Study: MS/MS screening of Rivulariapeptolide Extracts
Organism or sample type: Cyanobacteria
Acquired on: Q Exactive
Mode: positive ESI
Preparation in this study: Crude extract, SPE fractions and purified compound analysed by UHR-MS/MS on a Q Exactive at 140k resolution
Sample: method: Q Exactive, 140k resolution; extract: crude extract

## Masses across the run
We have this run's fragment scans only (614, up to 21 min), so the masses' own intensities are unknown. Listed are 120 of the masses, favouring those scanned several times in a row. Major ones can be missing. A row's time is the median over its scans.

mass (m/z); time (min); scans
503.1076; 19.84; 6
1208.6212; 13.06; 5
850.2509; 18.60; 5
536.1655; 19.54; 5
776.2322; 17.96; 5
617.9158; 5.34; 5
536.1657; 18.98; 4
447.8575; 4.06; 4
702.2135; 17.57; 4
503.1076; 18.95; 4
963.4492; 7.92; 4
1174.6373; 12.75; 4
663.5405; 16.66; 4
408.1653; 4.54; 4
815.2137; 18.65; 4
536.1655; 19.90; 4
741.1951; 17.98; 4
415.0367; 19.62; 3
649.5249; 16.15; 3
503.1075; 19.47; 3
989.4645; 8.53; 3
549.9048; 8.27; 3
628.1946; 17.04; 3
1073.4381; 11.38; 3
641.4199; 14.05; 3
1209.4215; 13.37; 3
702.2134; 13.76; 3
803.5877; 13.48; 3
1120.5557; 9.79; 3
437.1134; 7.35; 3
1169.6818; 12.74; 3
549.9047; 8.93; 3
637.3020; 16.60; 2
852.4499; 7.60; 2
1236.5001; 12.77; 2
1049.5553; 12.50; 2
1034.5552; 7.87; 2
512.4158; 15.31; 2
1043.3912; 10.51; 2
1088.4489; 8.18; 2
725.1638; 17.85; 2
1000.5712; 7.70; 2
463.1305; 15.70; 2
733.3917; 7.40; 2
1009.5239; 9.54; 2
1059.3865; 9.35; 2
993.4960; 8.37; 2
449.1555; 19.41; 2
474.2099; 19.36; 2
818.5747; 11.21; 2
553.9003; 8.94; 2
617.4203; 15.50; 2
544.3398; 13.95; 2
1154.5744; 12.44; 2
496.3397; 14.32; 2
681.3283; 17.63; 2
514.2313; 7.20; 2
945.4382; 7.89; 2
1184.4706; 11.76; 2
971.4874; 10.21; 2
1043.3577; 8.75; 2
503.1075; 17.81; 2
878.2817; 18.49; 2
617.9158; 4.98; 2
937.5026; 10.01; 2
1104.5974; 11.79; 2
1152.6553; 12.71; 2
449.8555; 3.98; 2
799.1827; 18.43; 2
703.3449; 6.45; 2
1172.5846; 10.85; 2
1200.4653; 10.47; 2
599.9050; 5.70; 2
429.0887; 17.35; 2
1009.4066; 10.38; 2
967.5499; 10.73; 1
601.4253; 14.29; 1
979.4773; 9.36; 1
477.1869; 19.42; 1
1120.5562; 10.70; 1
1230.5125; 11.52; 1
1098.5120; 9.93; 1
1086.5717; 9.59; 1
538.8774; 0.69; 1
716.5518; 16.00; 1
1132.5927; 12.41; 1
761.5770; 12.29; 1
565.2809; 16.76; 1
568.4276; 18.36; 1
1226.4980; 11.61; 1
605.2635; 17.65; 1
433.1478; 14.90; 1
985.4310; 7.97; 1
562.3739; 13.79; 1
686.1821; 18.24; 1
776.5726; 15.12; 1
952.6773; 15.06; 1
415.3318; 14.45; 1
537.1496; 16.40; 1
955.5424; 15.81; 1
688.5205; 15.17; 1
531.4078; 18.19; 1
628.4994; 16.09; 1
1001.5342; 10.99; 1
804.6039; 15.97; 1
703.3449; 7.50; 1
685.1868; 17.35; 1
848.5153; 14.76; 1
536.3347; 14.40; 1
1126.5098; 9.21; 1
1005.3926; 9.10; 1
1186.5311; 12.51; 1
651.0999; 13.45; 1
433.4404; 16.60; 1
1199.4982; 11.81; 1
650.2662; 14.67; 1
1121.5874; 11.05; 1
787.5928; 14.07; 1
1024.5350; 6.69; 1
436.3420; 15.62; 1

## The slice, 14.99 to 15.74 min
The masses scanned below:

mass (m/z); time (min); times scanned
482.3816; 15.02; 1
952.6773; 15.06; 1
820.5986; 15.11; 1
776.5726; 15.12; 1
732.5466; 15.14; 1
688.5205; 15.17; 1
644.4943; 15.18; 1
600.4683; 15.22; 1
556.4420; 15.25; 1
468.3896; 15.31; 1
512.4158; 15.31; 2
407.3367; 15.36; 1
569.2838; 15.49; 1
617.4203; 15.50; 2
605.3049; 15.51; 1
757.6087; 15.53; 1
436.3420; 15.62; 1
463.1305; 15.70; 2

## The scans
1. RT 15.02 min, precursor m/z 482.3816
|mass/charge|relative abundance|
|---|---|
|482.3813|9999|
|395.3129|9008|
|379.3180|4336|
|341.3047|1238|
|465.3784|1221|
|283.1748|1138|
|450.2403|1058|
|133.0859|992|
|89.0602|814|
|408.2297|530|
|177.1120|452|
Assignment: Fragments with one fitting formula: 133.0859 C6H13O3+, 89.0602 C4H9O2+. Formula: undetermined. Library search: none.

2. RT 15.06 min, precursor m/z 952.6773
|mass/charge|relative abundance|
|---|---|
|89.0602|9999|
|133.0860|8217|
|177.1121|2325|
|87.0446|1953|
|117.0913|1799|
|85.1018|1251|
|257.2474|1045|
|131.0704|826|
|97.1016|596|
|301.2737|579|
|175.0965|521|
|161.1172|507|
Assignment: Tentatively CCCCCCCCCCCCOCCOCCOCCOCCOCCOCCOCCOCCOCCOCCOCCOCCOCCOCCOCCOCCOCCO or a related isomer (C46H94O18, [M+NH4]+). Estimated probability 0.55. Class: Organooxygen compounds.
Peak formulas, by exact mass: 85.1018 = C6H13+ | 87.0446 = C4H7O2+ | 89.0602 = C4H9O2+ | 97.1016 = C7H13+ | 117.0913 = C6H13O2+ | 131.0704 = C6H11O3+ | 133.0860 = C6H13O3+ | 161.1172 = C8H17O3+ | 175.0965 = C8H15O4+ | 177.1121 = C8H17O4+ | 257.2474 = C16H33O2+ | 301.2737 = C18H37O3+

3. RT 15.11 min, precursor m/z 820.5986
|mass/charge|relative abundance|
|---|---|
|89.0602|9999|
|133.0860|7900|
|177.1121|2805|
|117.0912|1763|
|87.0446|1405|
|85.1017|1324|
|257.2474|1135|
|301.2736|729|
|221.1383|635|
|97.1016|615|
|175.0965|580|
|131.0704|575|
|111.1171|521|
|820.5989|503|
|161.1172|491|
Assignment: Tentatively CCCCCCCCCCCCOCCOCCOCCOCCOCCOCCOCCOCCOCCOCCOCCOCCOCCOCCO or a related isomer (C40H82O15, [M+NH4]+). Estimated probability 0.56. Class: Organooxygen compounds.
Peak formulas, by exact mass: 85.1017 = C6H13+ | 87.0446 = C4H7O2+ | 89.0602 = C4H9O2+ | 97.1016 = C7H13+ | 111.1171 = C8H15+ | 117.0912 = C6H13O2+ | 131.0704 = C6H11O3+ | 133.0860 = C6H13O3+ | 161.1172 = C8H17O3+ | 175.0965 = C8H15O4+ | 177.1121 = C8H17O4+ | 221.1383 = C10H21O5+ | 257.2474 = C16H33O2+ | 301.2736 = C18H37O3+ | 820.5989 = C40H86NO15+ precursor

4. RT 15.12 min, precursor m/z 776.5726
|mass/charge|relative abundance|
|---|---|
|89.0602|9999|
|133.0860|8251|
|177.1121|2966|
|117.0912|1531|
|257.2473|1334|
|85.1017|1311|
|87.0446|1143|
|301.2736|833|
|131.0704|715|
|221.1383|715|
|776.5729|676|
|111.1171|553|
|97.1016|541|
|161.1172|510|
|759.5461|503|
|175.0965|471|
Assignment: C38H82NO14+; most likely C38H78O14 as [M+NH4]+. No structure assigned. Estimated probability 0.91. Class: Organooxygen compounds.
Peak formulas, by exact mass: 85.1017 = C6H13+ | 87.0446 = C4H7O2+ | 89.0602 = C4H9O2+ | 97.1016 = C7H13+ | 111.1171 = C8H15+ | 117.0912 = C6H13O2+ | 131.0704 = C6H11O3+ | 133.0860 = C6H13O3+ | 161.1172 = C8H17O3+ | 175.0965 = C8H15O4+ | 177.1121 = C8H17O4+ | 221.1383 = C10H21O5+ | 257.2473 = C16H33O2+ | 301.2736 = C18H37O3+ | 759.5461 = C38H79O14+ (loss of NH3) | 776.5729 = C38H82NO14+ precursor

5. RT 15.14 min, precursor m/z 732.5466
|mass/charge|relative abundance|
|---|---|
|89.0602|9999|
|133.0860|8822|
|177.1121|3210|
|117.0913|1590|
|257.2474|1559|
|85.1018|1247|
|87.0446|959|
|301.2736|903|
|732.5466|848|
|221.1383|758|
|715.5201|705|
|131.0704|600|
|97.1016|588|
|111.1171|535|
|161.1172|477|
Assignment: Tentatively CCCCCCCCCCCCOCCOCCOCCOCCOCCOCCOCCOCCOCCOCCOCCOCCO or a related isomer (C36H74O13, [M+NH4]+). Estimated probability 0.55. Class: Organooxygen compounds.
Peak formulas, by exact mass: 85.1018 = C6H13+ | 87.0446 = C4H7O2+ | 89.0602 = C4H9O2+ | 97.1016 = C7H13+ | 111.1171 = C8H15+ | 117.0913 = C6H13O2+ | 131.0704 = C6H11O3+ | 133.0860 = C6H13O3+ | 161.1172 = C8H17O3+ | 177.1121 = C8H17O4+ | 221.1383 = C10H21O5+ | 257.2474 = C16H33O2+ | 301.2736 = C18H37O3+ | 715.5201 = C36H75O13+ (loss of NH3) | 732.5466 = C36H78NO13+ precursor

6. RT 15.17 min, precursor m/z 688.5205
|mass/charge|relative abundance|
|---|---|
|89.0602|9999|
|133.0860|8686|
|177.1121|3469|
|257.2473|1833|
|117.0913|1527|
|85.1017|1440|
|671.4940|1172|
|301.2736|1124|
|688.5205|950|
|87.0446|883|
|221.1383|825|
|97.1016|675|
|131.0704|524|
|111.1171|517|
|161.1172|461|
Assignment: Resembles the [M+NH4]+ spectrum of Polidocanol (CCCCCCCCCCCCOCCOCCOCCOCCOCCOCCOCCOCCOCCO, m/z 600.4681); the precursor differs by +C4H8O2. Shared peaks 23, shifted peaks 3. Ion C34H74NO12+, neutral C34H70O12.
Peak formulas, by exact mass: 85.1017 = C6H13+ | 87.0446 = C4H7O2+ | 89.0602 = C4H9O2+ | 97.1016 = C7H13+ | 111.1171 = C8H15+ | 117.0913 = C6H13O2+ | 131.0704 = C6H11O3+ | 133.0860 = C6H13O3+ | 161.1172 = C8H17O3+ | 177.1121 = C8H17O4+ | 221.1383 = C10H21O5+ | 257.2473 = C16H33O2+ | 301.2736 = C18H37O3+ | 671.4940 = C34H71O12+ (loss of NH3) | 688.5205 = C34H74NO12+ precursor

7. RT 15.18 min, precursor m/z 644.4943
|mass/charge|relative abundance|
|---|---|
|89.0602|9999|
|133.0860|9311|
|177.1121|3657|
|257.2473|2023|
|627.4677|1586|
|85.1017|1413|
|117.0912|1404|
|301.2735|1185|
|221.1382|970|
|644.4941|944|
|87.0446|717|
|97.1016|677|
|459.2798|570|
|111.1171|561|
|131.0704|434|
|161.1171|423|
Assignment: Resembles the [M+NH4]+ spectrum of Polidocanol (CCCCCCCCCCCCOCCOCCOCCOCCOCCOCCOCCOCCOCCO, m/z 600.4681); the precursor differs by +C2H4O. (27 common, 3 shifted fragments) So [M+NH4]+ of C32H66O11.
Peak formulas, by exact mass: 85.1017 = C6H13+ | 87.0446 = C4H7O2+ | 89.0602 = C4H9O2+ | 97.1016 = C7H13+ | 111.1171 = C8H15+ | 117.0912 = C6H13O2+ | 131.0704 = C6H11O3+ | 133.0860 = C6H13O3+ | 161.1171 = C8H17O3+ | 177.1121 = C8H17O4+ | 221.1382 = C10H21O5+ | 257.2473 = C16H33O2+ | 301.2735 = C18H37O3+ | 459.2798 = C20H43O11+ (loss of C12H27N) | 627.4677 = C32H67O11+ (loss of NH3) | 644.4941 = C32H70NO11+ precursor

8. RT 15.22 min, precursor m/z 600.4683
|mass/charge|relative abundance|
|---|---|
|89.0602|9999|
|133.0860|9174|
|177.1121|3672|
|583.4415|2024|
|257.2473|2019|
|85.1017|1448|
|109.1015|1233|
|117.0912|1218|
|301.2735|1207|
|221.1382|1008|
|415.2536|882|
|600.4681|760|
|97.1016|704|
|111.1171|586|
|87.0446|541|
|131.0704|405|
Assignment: Level 2: Polidocanol | C30H62O10 | [M+NH4]+ | CCCCCCCCCCCCOCCOCCOCCOCCOCCOCCOCCOCCOCCO Branching and double-bond position are not determined by this spectrum. (Organic oxygen compounds / Organooxygen compounds).
Peak formulas, by exact mass: 85.1017 = C6H13+ | 87.0446 = C4H7O2+ | 89.0602 = C4H9O2+ | 97.1016 = C7H13+ | 111.1171 = C8H15+ | 117.0912 = C6H13O2+ | 131.0704 = C6H11O3+ | 133.0860 = C6H13O3+ | 177.1121 = C8H17O4+ | 221.1382 = C10H21O5+ | 257.2473 = C16H33O2+ | 301.2735 = C18H37O3+ | 415.2536 = C18H39O10+ (loss of C12H27N) | 583.4415 = C30H63O10+ (loss of NH3) | 600.4681 = C30H66NO10+ precursor

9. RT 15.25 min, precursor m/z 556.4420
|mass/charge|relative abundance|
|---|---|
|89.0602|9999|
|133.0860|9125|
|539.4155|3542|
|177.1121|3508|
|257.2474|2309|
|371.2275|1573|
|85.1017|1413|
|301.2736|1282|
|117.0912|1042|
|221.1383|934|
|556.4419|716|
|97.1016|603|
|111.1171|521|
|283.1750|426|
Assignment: Tentatively Octaethylene glycol monododecyl ether, CCCCCCCCCCCCOCCOCCOCCOCCOCCOCCOCCOCCO or a related isomer (C28H58O9, [M+NH4]+). Estimated probability 0.58. Class: Organooxygen compounds.
Peak formulas, by exact mass: 85.1017 = C6H13+ | 89.0602 = C4H9O2+ | 97.1016 = C7H13+ | 111.1171 = C8H15+ | 117.0912 = C6H13O2+ | 133.0860 = C6H13O3+ | 177.1121 = C8H17O4+ | 221.1383 = C10H21O5+ | 257.2474 = C16H33O2+ | 283.1750 = C12H27O7+ | 301.2736 = C18H37O3+ | 371.2275 = C16H35O9+ (loss of C12H27N) | 539.4155 = C28H59O9+ (loss of NH3) | 556.4419 = C28H62NO9+ precursor

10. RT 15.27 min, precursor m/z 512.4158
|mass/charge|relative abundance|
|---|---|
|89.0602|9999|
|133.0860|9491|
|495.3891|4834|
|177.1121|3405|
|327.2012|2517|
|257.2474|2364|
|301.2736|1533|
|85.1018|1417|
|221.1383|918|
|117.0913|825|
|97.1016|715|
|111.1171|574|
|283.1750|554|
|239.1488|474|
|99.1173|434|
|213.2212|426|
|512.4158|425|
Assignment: [M+NH4]+ of C26H54O8; probably Dodecylheptaglycol, CCCCCCCCCCCCOCCOCCOCCOCCOCCOCCOCCO or a near isomer. Estimated probability 0.70. Class: Organooxygen compounds.
Peak formulas, by exact mass: 85.1018 = C6H13+ | 89.0602 = C4H9O2+ | 97.1016 = C7H13+ | 99.1173 = C7H15+ | 111.1171 = C8H15+ | 117.0913 = C6H13O2+ | 133.0860 = C6H13O3+ | 177.1121 = C8H17O4+ | 213.2212 = C14H29O+ | 221.1383 = C10H21O5+ | 239.1488 = C10H23O6+ | 257.2474 = C16H33O2+ | 283.1750 = C12H27O7+ | 327.2012 = C14H31O8+ (loss of C12H27N) | 495.3891 = C26H55O8+ (loss of NH3) | 512.4158 = C26H58NO8+ precursor

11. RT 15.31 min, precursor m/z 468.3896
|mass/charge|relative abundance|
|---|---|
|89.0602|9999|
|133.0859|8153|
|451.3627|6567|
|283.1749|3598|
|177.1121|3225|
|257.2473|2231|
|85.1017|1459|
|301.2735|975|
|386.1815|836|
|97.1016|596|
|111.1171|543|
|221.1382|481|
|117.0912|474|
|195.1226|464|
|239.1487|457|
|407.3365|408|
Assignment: C24H54NO7+; most likely C24H50O7 as [M+NH4]+. No structure assigned. Estimated probability 0.81. Class: Organooxygen compounds.
Structure candidates for C24H50O7 [M+NH4]+, most likely first: Hexaethylene glycol monododecyl ether, CCCCCCCCCCCCOCCOCCOCCOCCOCCOCCO: 38% | CCCCCCCCCCC(C)OCCOCCOCCOCCOCCOCCO (in silico): 5% | none of these: 57%
Peak formulas, by exact mass: 85.1017 = C6H13+ | 97.1016 = C7H13+ | 111.1171 = C8H15+ | 117.0912 = C6H13O2+ | 195.1226 = C8H19O5+ | 239.1487 = C10H23O6+ | 257.2473 = C16H33O2+ | 283.1749 = C12H27O7+ (loss of C12H27N) | 407.3365 = C22H47O6+ (loss of C2H7NO) | 451.3627 = C24H51O7+ (loss of NH3)

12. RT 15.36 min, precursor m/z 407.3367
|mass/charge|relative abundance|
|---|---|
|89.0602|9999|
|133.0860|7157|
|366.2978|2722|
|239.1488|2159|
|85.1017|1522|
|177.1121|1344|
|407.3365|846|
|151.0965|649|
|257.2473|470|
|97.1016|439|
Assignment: Formula C22H46O6, ion [M+H]+. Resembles Laureth-5 (CCCCCCCCCCCCOCCOCCOCCOCCOCCO) but not peak for peak; possibly an isomer. Branching and double-bond position are not determined by this spectrum. Belongs to Organic oxygen compounds > Organooxygen compounds.
Peak formulas, by exact mass: 85.1017 = C6H13+ | 97.1016 = C7H13+ | 151.0965 = C6H15O4+ | 239.1488 = C10H23O6+ (loss of C12H24) | 407.3365 = C22H47O6+ precursor

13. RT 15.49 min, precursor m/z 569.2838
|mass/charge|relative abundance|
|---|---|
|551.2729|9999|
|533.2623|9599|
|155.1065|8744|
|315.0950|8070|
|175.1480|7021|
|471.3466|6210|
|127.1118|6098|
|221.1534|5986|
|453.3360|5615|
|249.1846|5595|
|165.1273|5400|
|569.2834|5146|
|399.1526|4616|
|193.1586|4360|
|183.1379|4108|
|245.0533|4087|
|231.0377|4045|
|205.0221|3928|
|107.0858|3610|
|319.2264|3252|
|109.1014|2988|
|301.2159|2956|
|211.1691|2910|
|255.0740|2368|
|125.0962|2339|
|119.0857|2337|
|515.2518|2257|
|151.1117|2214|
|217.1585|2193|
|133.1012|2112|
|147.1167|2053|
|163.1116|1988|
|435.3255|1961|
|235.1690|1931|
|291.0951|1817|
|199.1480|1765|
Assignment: Tentative composition C30H50BrO5+. Estimated probability 0.73. Class: Prenol lipids.
Peak formulas, by exact mass: 107.0858 = C8H11+ | 109.1014 = C8H13+ | 119.0857 = C9H11+ | 125.0962 = C8H13O+ | 127.1118 = C8H15O+ | 133.1012 = C10H13+ | 147.1167 = C11H15+ | 151.1117 = C10H15O+ | 155.1065 = C9H15O2+ | 163.1116 = C11H15O+ | 165.1273 = C11H17O+ | 175.1480 = C13H19+ | 183.1379 = C11H19O2+ | 193.1586 = C13H21O+ | 199.1480 = C15H19+ | 205.0221 = C8H14BrO+ | 211.1691 = C13H23O2+ | 217.1585 = C15H21O+ | 221.1534 = C14H21O2+ | 231.0377 = C10H16BrO+ | 235.1690 = C15H23O2+ | 245.0533 = C11H18BrO+ | 249.1846 = C16H25O2+ | 255.0740 = C13H20Br+ | 291.0951 = C13H24BrO2+ | 301.2159 = C20H29O2+ | 315.0950 = C15H24BrO2+ | 319.2264 = C20H31O3+ | 399.1526 = C20H32BrO3+ (loss of C10H18O2) | 435.3255 = C30H43O2+ | 453.3360 = C30H45O3+ | 471.3466 = C30H47O4+ | 515.2518 = C30H44BrO2+ (loss of 3 H2O) | 533.2623 = C30H46BrO3+ (loss of 2 H2O) | 551.2729 = C30H48BrO4+ (loss of H2O) | 569.2834 = C30H50BrO5+ precursor

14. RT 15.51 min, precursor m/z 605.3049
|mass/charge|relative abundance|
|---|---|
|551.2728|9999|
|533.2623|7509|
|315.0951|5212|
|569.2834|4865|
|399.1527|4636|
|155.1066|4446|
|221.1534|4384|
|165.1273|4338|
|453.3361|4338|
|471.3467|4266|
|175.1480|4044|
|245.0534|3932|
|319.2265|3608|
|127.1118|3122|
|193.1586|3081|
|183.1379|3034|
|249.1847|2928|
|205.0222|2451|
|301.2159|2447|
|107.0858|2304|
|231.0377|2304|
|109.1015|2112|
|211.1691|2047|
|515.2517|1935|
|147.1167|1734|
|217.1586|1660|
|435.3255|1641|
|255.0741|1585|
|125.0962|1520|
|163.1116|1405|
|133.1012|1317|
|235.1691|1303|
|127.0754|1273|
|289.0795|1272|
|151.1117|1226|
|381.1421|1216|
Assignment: C30H54BrO7+; most likely C30H53BrO7 as [M+H]+. No structure assigned. Estimated probability 0.94. Class: Prenol lipids.
Structure candidates for C30H53BrO7 [M+H]+, most likely first: CC1(O)CCC(Br)C(C)(C)OC1CCC(C)(O)C1CCC2OC3(C)CCC(O)C(C)(C)OC3CCC2(C)O1: 11% | Thyrsiferol, CC(C)(O)C1CCC(C)(C(O)CCC(C)(O)C2CCC3OC(C4(C)CCC(Br)C(C)(C)O4)CCC3(C)O2)O1: 7% | none of these: 82%
Peak formulas, by exact mass: 107.0858 = C8H11+ | 109.1015 = C8H13+ | 125.0962 = C8H13O+ | 127.0754 = C7H11O2+ | 127.1118 = C8H15O+ | 133.1012 = C10H13+ | 147.1167 = C11H15+ | 151.1117 = C10H15O+ | 155.1066 = C9H15O2+ | 163.1116 = C11H15O+ | 165.1273 = C11H17O+ | 175.1480 = C13H19+ | 183.1379 = C11H19O2+ | 193.1586 = C13H21O+ | 205.0222 = C8H14BrO+ | 211.1691 = C13H23O2+ | 217.1586 = C15H21O+ | 221.1534 = C14H21O2+ | 231.0377 = C10H16BrO+ | 235.1691 = C15H23O2+ | 245.0534 = C11H18BrO+ | 249.1847 = C16H25O2+ | 255.0741 = C13H20Br+ | 289.0795 = C13H22BrO2+ | 301.2159 = C20H29O2+ | 315.0951 = C15H24BrO2+ | 319.2265 = C20H31O3+ | 399.1527 = C20H32BrO3+ | 453.3361 = C30H45O3+ | 471.3467 = C30H47O4+ | 515.2517 = C30H44BrO2+ | 533.2623 = C30H46BrO3+ | 551.2728 = C30H48BrO4+ (loss of 3 H2O) | 569.2834 = C30H50BrO5+ (loss of 2 H2O)

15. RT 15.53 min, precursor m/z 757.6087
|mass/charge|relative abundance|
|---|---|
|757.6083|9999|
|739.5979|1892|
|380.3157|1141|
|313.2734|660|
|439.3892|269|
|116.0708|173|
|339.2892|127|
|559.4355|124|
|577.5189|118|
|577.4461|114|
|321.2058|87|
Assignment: Precursor loses H2O to 739.5979. Ranked ion formulas (unconfirmed): C46H81N2O6+, score 0.89. Top candidate: [M+H]+ of C46H80N2O6. Assuming C46H81N2O6+: assigned ions: 739.5979 C46H79N2O5+, 577.5189 C37H69O4+, 577.4461 C35H61O6+, 559.4355 C35H59O5+, 439.3892 C26H51N2O3+, 380.3157 C23H42NO3+, 339.2892 C21H39O3+, 321.2058 C19H29O4+, 313.2734 C19H37O3+, 116.0708 C5H10NO2+. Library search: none.

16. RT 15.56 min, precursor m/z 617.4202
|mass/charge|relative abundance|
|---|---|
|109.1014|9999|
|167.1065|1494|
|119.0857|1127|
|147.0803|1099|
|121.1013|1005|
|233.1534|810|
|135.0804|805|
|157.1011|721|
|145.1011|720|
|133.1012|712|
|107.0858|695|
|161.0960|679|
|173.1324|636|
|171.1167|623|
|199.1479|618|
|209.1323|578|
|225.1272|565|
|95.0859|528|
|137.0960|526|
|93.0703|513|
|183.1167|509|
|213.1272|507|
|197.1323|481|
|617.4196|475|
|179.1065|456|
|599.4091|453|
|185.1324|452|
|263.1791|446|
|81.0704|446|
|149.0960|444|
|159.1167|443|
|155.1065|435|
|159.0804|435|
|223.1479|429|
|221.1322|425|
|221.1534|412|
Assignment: C40H57O5+; most likely C40H56O5 as [M+H]+. No structure assigned. Estimated probability 0.95. Class: Prenol lipids.
Structure candidates for C40H56O5 [M+H]+, most likely first: Fucoxanthinol, CC(C=C=C1C(C)(C)CC(O)CC1(C)O)=CC=CC(C)=CC=CC=C(C)C=CC=C(C)C(=O)CC12OC1(C)CC(O)CC2(C)C: 44% | Allenicmytiloxanthin, CC(C=C=C1C(C)(C)CC(O)CC1(C)O)=CC=CC(C)=CC=CC=C(C)C=CC=C(C)C(O)=CC(=O)C1(C)CC(O)CC1(C)C: 5% | CC(C=CC=C(C)C=CC12OC1(C)CC(O)CC2(C)C)=CC=CC=C(C)C=CC=C(C=C=C1C(C)(C)CC(O)CC1(C)O)CO: 5% | none of these: 46%
Peak formulas, by exact mass: 81.0704 = C6H9+ | 93.0703 = C7H9+ | 95.0859 = C7H11+ | 107.0858 = C8H11+ | 109.1014 = C8H13+ | 119.0857 = C9H11+ | 121.1013 = C9H13+ | 133.1012 = C10H13+ | 135.0804 = C9H11O+ | 137.0960 = C9H13O+ | 145.1011 = C11H13+ | 147.0803 = C10H11O+ | 149.0960 = C10H13O+ | 155.1065 = C9H15O2+ | 157.1011 = C12H13+ | 159.0804 = C11H11O+ | 159.1167 = C12H15+ | 161.0960 = C11H13O+ | 167.1065 = C10H15O2+ | 171.1167 = C13H15+ | 173.1324 = C13H17+ | 179.1065 = C11H15O2+ | 183.1167 = C14H15+ | 185.1324 = C14H17+ | 197.1323 = C15H17+ | 199.1479 = C15H19+ | 209.1323 = C16H17+ | 213.1272 = C15H17O+ | 221.1322 = C17H17+ | 221.1534 = C14H21O2+ | 223.1479 = C17H19+ | 225.1272 = C16H17O+ | 233.1534 = C15H21O2+ | 263.1791 = C20H23+ | 599.4091 = C40H55O4+ (loss of H2O) | 617.4196 = C40H57O5+ precursor

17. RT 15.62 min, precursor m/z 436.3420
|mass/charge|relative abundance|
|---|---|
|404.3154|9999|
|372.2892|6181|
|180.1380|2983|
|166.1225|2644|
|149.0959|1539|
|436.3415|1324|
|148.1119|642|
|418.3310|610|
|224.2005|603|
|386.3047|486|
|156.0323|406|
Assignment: C26H46NO4+; most likely C26H45NO4 as [M+H]+. No structure assigned. Estimated probability 0.81.
Peak formulas, by exact mass: 148.1119 = C10H14N+ | 149.0959 = C10H13O+ | 166.1225 = C10H16NO+ | 180.1380 = C11H18NO+ | 224.2005 = C14H26NO+ | 372.2892 = C24H38NO2+ | 386.3047 = C25H40NO2+ | 404.3154 = C25H42NO3+ (loss of CH4O) | 418.3310 = C26H44NO3+ (loss of H2O) | 436.3415 = C26H46NO4+ precursor

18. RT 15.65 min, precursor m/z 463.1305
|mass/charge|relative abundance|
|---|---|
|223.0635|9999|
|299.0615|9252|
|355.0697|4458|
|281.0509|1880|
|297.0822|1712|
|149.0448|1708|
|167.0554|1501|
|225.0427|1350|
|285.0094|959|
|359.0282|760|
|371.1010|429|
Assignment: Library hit: CC1CN(c2ccc(OC(F)(F)F)cc2)CC(C)N1S(=O)(=O)c1cccc2c1CC(C(=O)O)C2; C23H25F3N2O5S; [M+H-2H2O]+.
Peak formulas, by exact mass: 297.0822 = C20H10FN2+ | 299.0615 = C16H13NO3S+• | 355.0697 = C19H10F3N2O2+

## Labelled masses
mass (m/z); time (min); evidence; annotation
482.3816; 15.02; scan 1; unknown
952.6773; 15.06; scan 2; tentatively CCCCCCCCCCCCOCCOCCOCCOCCOCCOCCOCCOCCOCCOCCOCCOCCOCCOCCOCCOCCOCCO or an isomer, C46H94O18 [M+NH4]+, usually a lab contaminant
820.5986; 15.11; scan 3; tentatively CCCCCCCCCCCCOCCOCCOCCOCCOCCOCCOCCOCCOCCOCCOCCOCCOCCOCCO or an isomer, C40H82O15 [M+NH4]+, usually a lab contaminant
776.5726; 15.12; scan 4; probably C38H78O14 [M+NH4]+, in a PEG-type series, so probably a contaminant
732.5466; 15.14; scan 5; tentatively CCCCCCCCCCCCOCCOCCOCCOCCOCCOCCOCCOCCOCCOCCOCCOCCO or an isomer, C36H74O13 [M+NH4]+, usually a lab contaminant
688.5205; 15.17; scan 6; probably C34H70O12 [M+NH4]+, in a PEG-type series, so probably a contaminant
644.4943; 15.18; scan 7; probably C32H66O11 [M+NH4]+, in a PEG-type series, so probably a contaminant
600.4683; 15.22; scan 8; putatively Polidocanol or an isomer, C30H62O10 [M+NH4]+, usually a lab contaminant
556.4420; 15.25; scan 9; tentatively Octaethylene glycol monododecyl ether or an isomer, C28H58O9 [M+NH4]+, usually a lab contaminant
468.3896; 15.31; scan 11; probably C24H50O7 [M+NH4]+, in a PEG-type series, so probably a contaminant
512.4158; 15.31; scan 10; likely Dodecylheptaglycol or an isomer, C26H54O8 [M+NH4]+, usually a lab contaminant
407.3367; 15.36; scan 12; tentatively Laureth-5 or an isomer, C22H46O6 [M+H]+, usually a lab contaminant
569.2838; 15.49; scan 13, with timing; probably [M+H-2H2O]+ of the molecule that gives 605.3049 (C30H53BrO7)
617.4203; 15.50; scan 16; probably C40H56O5 [M+H]+
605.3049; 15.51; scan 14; probably C30H53BrO7 [M+H]+
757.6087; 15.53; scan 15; unknown
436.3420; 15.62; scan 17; probably C26H45NO4 [M+H]+
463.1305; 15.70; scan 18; putatively CC1CN(c2ccc(OC(F)(F)F)cc2)CC(C)N1S(=O)(=O)c1cccc2c1CC(C(=O)O)C2, C23H25F3N2O5S [M+H-2H2O]+

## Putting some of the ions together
- At 15.51 min, 2 masses probably come from one molecule, C30H53BrO7: 605.3049 [M+H]+ and 569.2838 [M+H-2H2O]+.